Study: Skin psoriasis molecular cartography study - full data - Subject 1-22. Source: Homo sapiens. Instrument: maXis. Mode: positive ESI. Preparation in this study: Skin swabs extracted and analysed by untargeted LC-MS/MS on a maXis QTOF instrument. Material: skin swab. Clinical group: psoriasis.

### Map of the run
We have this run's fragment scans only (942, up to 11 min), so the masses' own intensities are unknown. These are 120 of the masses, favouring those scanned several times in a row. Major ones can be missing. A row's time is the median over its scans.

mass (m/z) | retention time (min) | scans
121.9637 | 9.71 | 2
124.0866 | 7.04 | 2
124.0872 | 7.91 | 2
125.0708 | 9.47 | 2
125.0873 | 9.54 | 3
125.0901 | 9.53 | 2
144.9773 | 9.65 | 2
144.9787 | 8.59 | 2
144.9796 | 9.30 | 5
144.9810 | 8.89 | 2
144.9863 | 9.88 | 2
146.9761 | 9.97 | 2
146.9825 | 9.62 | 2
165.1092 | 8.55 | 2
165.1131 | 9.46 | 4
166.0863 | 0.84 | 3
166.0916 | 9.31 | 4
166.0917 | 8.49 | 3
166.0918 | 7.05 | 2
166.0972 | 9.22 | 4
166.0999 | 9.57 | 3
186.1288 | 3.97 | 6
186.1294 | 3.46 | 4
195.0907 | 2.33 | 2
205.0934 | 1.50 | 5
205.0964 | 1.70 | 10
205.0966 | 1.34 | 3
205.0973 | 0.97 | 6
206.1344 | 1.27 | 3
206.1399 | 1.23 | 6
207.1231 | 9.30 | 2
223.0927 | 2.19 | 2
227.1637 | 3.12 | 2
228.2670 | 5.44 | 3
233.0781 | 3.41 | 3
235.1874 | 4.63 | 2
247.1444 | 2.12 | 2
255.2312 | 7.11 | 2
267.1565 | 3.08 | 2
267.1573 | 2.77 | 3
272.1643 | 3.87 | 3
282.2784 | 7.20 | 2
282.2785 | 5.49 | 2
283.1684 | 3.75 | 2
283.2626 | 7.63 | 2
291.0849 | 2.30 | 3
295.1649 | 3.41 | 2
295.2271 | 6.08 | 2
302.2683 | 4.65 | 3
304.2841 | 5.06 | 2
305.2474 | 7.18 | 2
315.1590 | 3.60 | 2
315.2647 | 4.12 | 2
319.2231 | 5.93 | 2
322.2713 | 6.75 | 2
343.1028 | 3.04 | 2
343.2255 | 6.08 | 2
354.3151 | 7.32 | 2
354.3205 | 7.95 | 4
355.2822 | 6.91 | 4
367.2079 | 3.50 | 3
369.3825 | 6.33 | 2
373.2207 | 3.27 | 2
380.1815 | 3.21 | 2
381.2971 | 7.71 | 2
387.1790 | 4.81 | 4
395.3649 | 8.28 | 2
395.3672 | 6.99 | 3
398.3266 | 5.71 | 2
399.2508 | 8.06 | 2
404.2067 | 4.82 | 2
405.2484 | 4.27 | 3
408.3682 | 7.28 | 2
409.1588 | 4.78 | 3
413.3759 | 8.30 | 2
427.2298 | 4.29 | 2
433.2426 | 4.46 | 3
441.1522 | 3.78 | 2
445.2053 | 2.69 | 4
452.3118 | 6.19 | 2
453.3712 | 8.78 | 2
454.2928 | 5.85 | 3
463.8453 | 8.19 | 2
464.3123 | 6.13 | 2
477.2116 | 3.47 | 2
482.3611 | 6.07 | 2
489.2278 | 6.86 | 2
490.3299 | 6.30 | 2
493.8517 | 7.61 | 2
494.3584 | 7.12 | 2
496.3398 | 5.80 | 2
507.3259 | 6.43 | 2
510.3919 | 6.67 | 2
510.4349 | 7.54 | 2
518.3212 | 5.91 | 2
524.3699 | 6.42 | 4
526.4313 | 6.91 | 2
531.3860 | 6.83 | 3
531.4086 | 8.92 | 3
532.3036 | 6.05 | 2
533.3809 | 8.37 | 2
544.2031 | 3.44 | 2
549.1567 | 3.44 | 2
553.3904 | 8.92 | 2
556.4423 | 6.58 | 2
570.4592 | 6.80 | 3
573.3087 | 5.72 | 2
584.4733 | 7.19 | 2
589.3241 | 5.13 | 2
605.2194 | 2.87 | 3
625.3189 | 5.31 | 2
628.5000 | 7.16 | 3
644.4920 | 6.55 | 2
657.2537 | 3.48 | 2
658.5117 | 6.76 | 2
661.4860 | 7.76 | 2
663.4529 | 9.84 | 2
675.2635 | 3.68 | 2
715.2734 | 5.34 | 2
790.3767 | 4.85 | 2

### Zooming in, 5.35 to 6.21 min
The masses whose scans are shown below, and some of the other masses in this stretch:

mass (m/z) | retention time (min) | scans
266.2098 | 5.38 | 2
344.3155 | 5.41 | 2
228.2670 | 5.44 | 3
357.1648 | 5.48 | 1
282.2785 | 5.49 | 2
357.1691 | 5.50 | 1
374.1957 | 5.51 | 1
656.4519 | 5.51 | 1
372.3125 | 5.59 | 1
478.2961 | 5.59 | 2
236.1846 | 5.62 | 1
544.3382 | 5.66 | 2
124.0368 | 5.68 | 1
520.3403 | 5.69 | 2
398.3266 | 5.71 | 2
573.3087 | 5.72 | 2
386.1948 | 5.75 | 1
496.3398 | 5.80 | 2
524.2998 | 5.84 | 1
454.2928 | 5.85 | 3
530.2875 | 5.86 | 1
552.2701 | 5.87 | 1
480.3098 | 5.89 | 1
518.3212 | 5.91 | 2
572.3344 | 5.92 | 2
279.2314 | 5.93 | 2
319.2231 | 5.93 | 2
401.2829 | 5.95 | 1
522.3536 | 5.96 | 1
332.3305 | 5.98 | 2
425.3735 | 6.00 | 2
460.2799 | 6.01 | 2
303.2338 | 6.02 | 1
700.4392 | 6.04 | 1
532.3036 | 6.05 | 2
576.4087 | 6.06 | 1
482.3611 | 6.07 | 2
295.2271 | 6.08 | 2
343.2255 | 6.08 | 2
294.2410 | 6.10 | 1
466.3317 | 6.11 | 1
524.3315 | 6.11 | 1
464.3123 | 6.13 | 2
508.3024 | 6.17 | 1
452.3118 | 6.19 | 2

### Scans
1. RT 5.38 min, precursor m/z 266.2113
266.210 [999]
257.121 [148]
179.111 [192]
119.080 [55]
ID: Best ion formula, uncertain: C16H28NO2+.

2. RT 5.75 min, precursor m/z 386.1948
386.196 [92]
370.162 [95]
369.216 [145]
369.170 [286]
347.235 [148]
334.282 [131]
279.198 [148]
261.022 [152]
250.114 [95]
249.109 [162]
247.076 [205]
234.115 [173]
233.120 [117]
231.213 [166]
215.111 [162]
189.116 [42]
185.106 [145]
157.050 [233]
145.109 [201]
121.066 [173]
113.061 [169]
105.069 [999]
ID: Losses from the precursor: NH3 to 369.170. Small ions: 105.069 C8H9+.

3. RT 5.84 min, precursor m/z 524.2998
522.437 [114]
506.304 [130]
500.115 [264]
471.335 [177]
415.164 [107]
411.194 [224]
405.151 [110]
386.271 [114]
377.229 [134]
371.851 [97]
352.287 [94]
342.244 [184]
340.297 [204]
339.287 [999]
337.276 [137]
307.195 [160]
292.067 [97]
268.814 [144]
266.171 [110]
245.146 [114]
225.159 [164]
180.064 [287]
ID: Tentatively the lipid LPS 18:1 (C24H46NO9P, [M+H]+). (p = 0.58).
Assigned peaks:
m/z 180.064 C9H10NO3+
m/z 339.287 C21H39O3+
m/z 342.244 C22H32NO2+
m/z 352.287 C21H38NO3+
m/z 377.229 C22H33O5+
m/z 411.194 C21H32O6P+

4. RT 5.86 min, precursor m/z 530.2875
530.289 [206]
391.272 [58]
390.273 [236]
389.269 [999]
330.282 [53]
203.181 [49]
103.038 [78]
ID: The ion is C26H45NO8P+. (p = 0.99).
Assigned peaks:
m/z 103.038 C4H7O3+
m/z 389.269 C24H37O4+
m/z 530.289 C26H45NO8P+ (precursor)

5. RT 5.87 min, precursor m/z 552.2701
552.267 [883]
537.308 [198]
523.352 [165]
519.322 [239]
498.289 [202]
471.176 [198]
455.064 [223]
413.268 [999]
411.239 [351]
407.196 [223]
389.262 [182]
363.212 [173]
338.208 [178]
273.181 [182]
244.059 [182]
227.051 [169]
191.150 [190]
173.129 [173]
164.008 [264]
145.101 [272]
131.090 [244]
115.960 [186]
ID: The ion is C26H44NNaO8P+. Another ion of the same compound would help confirm this.

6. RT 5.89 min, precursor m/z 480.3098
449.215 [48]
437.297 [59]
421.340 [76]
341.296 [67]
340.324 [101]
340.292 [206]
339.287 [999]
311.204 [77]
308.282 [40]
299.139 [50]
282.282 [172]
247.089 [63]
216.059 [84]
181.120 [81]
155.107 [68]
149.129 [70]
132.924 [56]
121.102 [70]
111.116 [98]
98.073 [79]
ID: Fragments are those of a lysophosphatidylethanolamine. Mass fits LPE 18:1, C23H46NO7P, as [M+H]+.
Assigned peaks:
m/z 111.116 C8H15+
m/z 155.107 C9H15O2+
m/z 339.287 C21H39O3+

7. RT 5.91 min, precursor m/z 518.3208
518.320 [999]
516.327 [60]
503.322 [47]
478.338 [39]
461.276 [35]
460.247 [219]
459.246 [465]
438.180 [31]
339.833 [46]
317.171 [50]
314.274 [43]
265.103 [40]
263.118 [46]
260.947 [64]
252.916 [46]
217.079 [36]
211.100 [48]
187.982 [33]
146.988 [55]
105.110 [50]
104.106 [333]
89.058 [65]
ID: Tentatively the lipid LPC 16:0 (C24H50NO7P, [M+Na]+). (p = 0.57).
Assigned peaks:
m/z 104.106 C5H14NO+
m/z 317.171 C12H30O7P+
m/z 459.246 C21H41NaO7P+
m/z 518.320 C24H50NNaO7P+ (precursor)

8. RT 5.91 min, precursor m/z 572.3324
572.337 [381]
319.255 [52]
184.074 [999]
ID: Best ion formula, uncertain: C29H51NO8P+. (p = 0.58).
Assigned peaks:
m/z 184.074 C5H15NO4P+
m/z 572.337 C29H51NO8P+ (precursor)

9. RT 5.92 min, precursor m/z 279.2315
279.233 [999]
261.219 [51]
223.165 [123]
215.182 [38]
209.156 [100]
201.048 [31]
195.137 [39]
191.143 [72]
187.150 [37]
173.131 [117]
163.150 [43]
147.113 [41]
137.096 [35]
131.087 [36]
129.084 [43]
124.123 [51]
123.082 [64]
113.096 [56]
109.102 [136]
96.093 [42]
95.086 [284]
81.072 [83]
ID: The ion is C18H31O2+.

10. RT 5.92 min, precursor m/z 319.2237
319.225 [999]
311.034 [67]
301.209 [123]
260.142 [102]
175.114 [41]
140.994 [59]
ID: Best ion formula, uncertain: C18H32NaO3+. This scan alone may not settle the call.

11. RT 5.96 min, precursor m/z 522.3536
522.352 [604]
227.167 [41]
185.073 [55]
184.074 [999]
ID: The ion is C26H53NO7P+. (p = 0.99). Likely class: Glycerophospholipids.
Assigned peaks:
m/z 184.074 C5H15NO4P+
m/z 522.352 C26H53NO7P+ (precursor)

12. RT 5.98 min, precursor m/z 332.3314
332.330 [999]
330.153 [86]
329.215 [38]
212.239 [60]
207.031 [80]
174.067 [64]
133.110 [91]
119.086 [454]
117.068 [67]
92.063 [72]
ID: Best ion formula, uncertain: C23H42N+.

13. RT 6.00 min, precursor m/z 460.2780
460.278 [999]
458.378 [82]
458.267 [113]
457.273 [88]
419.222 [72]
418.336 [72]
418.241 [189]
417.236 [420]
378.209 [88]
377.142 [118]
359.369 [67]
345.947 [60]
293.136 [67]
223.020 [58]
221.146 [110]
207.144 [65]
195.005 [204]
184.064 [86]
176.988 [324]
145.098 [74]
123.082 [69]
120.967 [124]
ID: Tentatively the lipid LPE O-16:1 (C21H44NO6P, [M+Na]+).

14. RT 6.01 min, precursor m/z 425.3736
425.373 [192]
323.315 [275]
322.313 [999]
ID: Best ion formula, uncertain: C25H49N2O3+. This scan alone may not settle the call.

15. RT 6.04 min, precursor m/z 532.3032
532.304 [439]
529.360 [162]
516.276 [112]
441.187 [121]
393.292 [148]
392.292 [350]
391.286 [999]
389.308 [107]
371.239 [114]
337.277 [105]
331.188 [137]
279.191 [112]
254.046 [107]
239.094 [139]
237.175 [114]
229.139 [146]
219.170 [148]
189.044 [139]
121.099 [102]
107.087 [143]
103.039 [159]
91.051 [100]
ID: Best ion formula, uncertain: C26H47NO8P+.
Assigned peaks:
m/z 103.039 C4H7O3+
m/z 239.094 C15H13NO2+•
m/z 331.188 C13H32O7P+
m/z 337.277 C24H35N+•
m/z 391.286 C24H39O4+
m/z 392.292 C20H43NO4P+
m/z 532.304 C26H47NO8P+ (precursor)

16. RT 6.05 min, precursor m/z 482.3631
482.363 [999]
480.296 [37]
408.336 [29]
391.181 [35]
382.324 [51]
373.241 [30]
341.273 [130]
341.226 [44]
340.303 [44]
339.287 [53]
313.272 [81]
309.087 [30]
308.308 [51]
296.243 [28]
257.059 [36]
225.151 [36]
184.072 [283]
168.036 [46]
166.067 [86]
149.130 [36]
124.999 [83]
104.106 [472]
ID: Likely the lipid LPC O-16:0 (C24H52NO6P, [M+H]+). This scan alone may not settle the call. (p = 0.79).
Assigned peaks:
m/z 104.106 C5H14NO+
m/z 124.999 C2H6O4P+
m/z 184.072 C5H15NO4P+
m/z 313.272 C19H37O3+
m/z 339.287 C21H39O3+
m/z 482.363 C24H53NO6P+ (precursor)

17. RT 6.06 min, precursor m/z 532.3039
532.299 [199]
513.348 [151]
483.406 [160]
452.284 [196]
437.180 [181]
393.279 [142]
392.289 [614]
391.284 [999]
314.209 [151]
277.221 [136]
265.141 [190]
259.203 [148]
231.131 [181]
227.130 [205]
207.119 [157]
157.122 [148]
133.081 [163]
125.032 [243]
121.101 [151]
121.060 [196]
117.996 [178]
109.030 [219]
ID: Best ion formula, uncertain: C26H47NO8P+. (p = 0.83).
Assigned peaks:
m/z 121.101 C9H13+
m/z 157.122 C9H17O2+
m/z 227.130 C15H17NO+•
m/z 314.209 C13H33NO5P+
m/z 391.284 C24H39O4+
m/z 392.289 C20H43NO4P+
m/z 532.299 C26H47NO8P+ (precursor)

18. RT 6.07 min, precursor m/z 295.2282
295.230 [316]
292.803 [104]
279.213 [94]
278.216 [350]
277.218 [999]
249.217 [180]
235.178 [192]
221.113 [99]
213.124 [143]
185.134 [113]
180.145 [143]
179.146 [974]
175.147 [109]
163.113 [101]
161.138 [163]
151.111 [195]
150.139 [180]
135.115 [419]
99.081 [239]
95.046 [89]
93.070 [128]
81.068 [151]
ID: The ion is C18H31O3+. This scan alone may not settle the call.

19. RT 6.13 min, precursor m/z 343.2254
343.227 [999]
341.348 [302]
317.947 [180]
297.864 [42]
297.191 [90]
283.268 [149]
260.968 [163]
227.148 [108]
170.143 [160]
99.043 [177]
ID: Best ion formula, uncertain: C20H32NaO3+. Another ion of the same compound would help confirm this.

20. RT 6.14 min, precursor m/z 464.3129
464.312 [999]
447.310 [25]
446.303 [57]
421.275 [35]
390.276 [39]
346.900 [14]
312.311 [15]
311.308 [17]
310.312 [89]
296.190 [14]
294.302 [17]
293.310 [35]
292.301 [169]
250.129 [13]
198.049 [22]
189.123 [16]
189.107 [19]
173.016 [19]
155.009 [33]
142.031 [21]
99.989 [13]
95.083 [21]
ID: Tentatively the lipid LPE O-18:2 (C23H46NO6P, [M+H]+). (p = 0.65).
Assigned peaks:
m/z 155.009 C3H8O5P+
m/z 292.301 C20H38N+
m/z 310.312 C20H40NO+
m/z 390.276 C20H41NO4P+
m/z 446.303 C23H45NO5P+
m/z 464.312 C23H47NO6P+ (precursor)

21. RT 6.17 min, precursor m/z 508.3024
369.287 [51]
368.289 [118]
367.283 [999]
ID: The ion is C24H47NO8P+. (p = 0.99).
Assigned peaks:
m/z 367.283 C22H39O4+

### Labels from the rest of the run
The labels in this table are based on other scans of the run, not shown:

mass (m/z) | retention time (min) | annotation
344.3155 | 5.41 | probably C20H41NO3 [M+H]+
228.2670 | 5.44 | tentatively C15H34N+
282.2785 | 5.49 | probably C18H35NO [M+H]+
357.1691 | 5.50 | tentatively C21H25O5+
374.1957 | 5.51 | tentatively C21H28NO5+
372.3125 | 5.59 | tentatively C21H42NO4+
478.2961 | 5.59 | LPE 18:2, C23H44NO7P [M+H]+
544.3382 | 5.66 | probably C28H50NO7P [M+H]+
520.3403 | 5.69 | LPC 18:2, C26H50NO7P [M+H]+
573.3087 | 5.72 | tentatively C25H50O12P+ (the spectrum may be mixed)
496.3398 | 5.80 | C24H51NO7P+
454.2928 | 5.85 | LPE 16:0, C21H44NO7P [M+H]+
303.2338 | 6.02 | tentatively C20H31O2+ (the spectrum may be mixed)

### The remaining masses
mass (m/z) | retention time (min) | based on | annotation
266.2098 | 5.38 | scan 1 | tentatively C16H28NO2+
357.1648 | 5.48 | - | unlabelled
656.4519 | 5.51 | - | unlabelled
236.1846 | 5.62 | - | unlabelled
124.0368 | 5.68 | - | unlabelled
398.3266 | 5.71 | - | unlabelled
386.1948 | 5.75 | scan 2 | unlabelled
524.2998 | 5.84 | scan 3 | tentatively LPS 18:1, C24H46NO9P [M+H]+
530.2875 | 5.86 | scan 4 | C26H45NO8P+
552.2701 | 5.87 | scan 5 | probably C26H44NNaO8P+
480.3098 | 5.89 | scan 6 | LPE 18:1, C23H46NO7P [M+H]+
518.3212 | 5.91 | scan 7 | tentatively LPC 16:0, C24H50NO7P [M+Na]+
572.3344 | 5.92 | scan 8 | tentatively C29H51NO8P+
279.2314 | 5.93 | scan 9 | probably C18H31O2+
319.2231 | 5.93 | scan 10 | tentatively C18H32NaO3+
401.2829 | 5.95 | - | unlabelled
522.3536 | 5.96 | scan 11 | C26H53NO7P+
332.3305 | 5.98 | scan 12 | tentatively C23H42N+
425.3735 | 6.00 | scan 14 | tentatively C25H49N2O3+
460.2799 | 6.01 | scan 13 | tentatively LPE O-16:1, C21H44NO6P [M+Na]+
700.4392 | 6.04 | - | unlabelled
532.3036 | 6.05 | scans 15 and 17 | tentatively C26H47NO8P+
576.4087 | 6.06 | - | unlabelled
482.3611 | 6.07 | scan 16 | likely LPC O-16:0, C24H52NO6P [M+H]+
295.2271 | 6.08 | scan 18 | probably C18H31O3+
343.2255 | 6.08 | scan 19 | tentatively C20H32NaO3+
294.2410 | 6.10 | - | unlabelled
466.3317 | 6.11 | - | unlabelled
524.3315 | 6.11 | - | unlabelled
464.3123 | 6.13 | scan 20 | tentatively LPE O-18:2, C23H46NO6P [M+H]+
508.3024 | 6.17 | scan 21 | C24H47NO8P+
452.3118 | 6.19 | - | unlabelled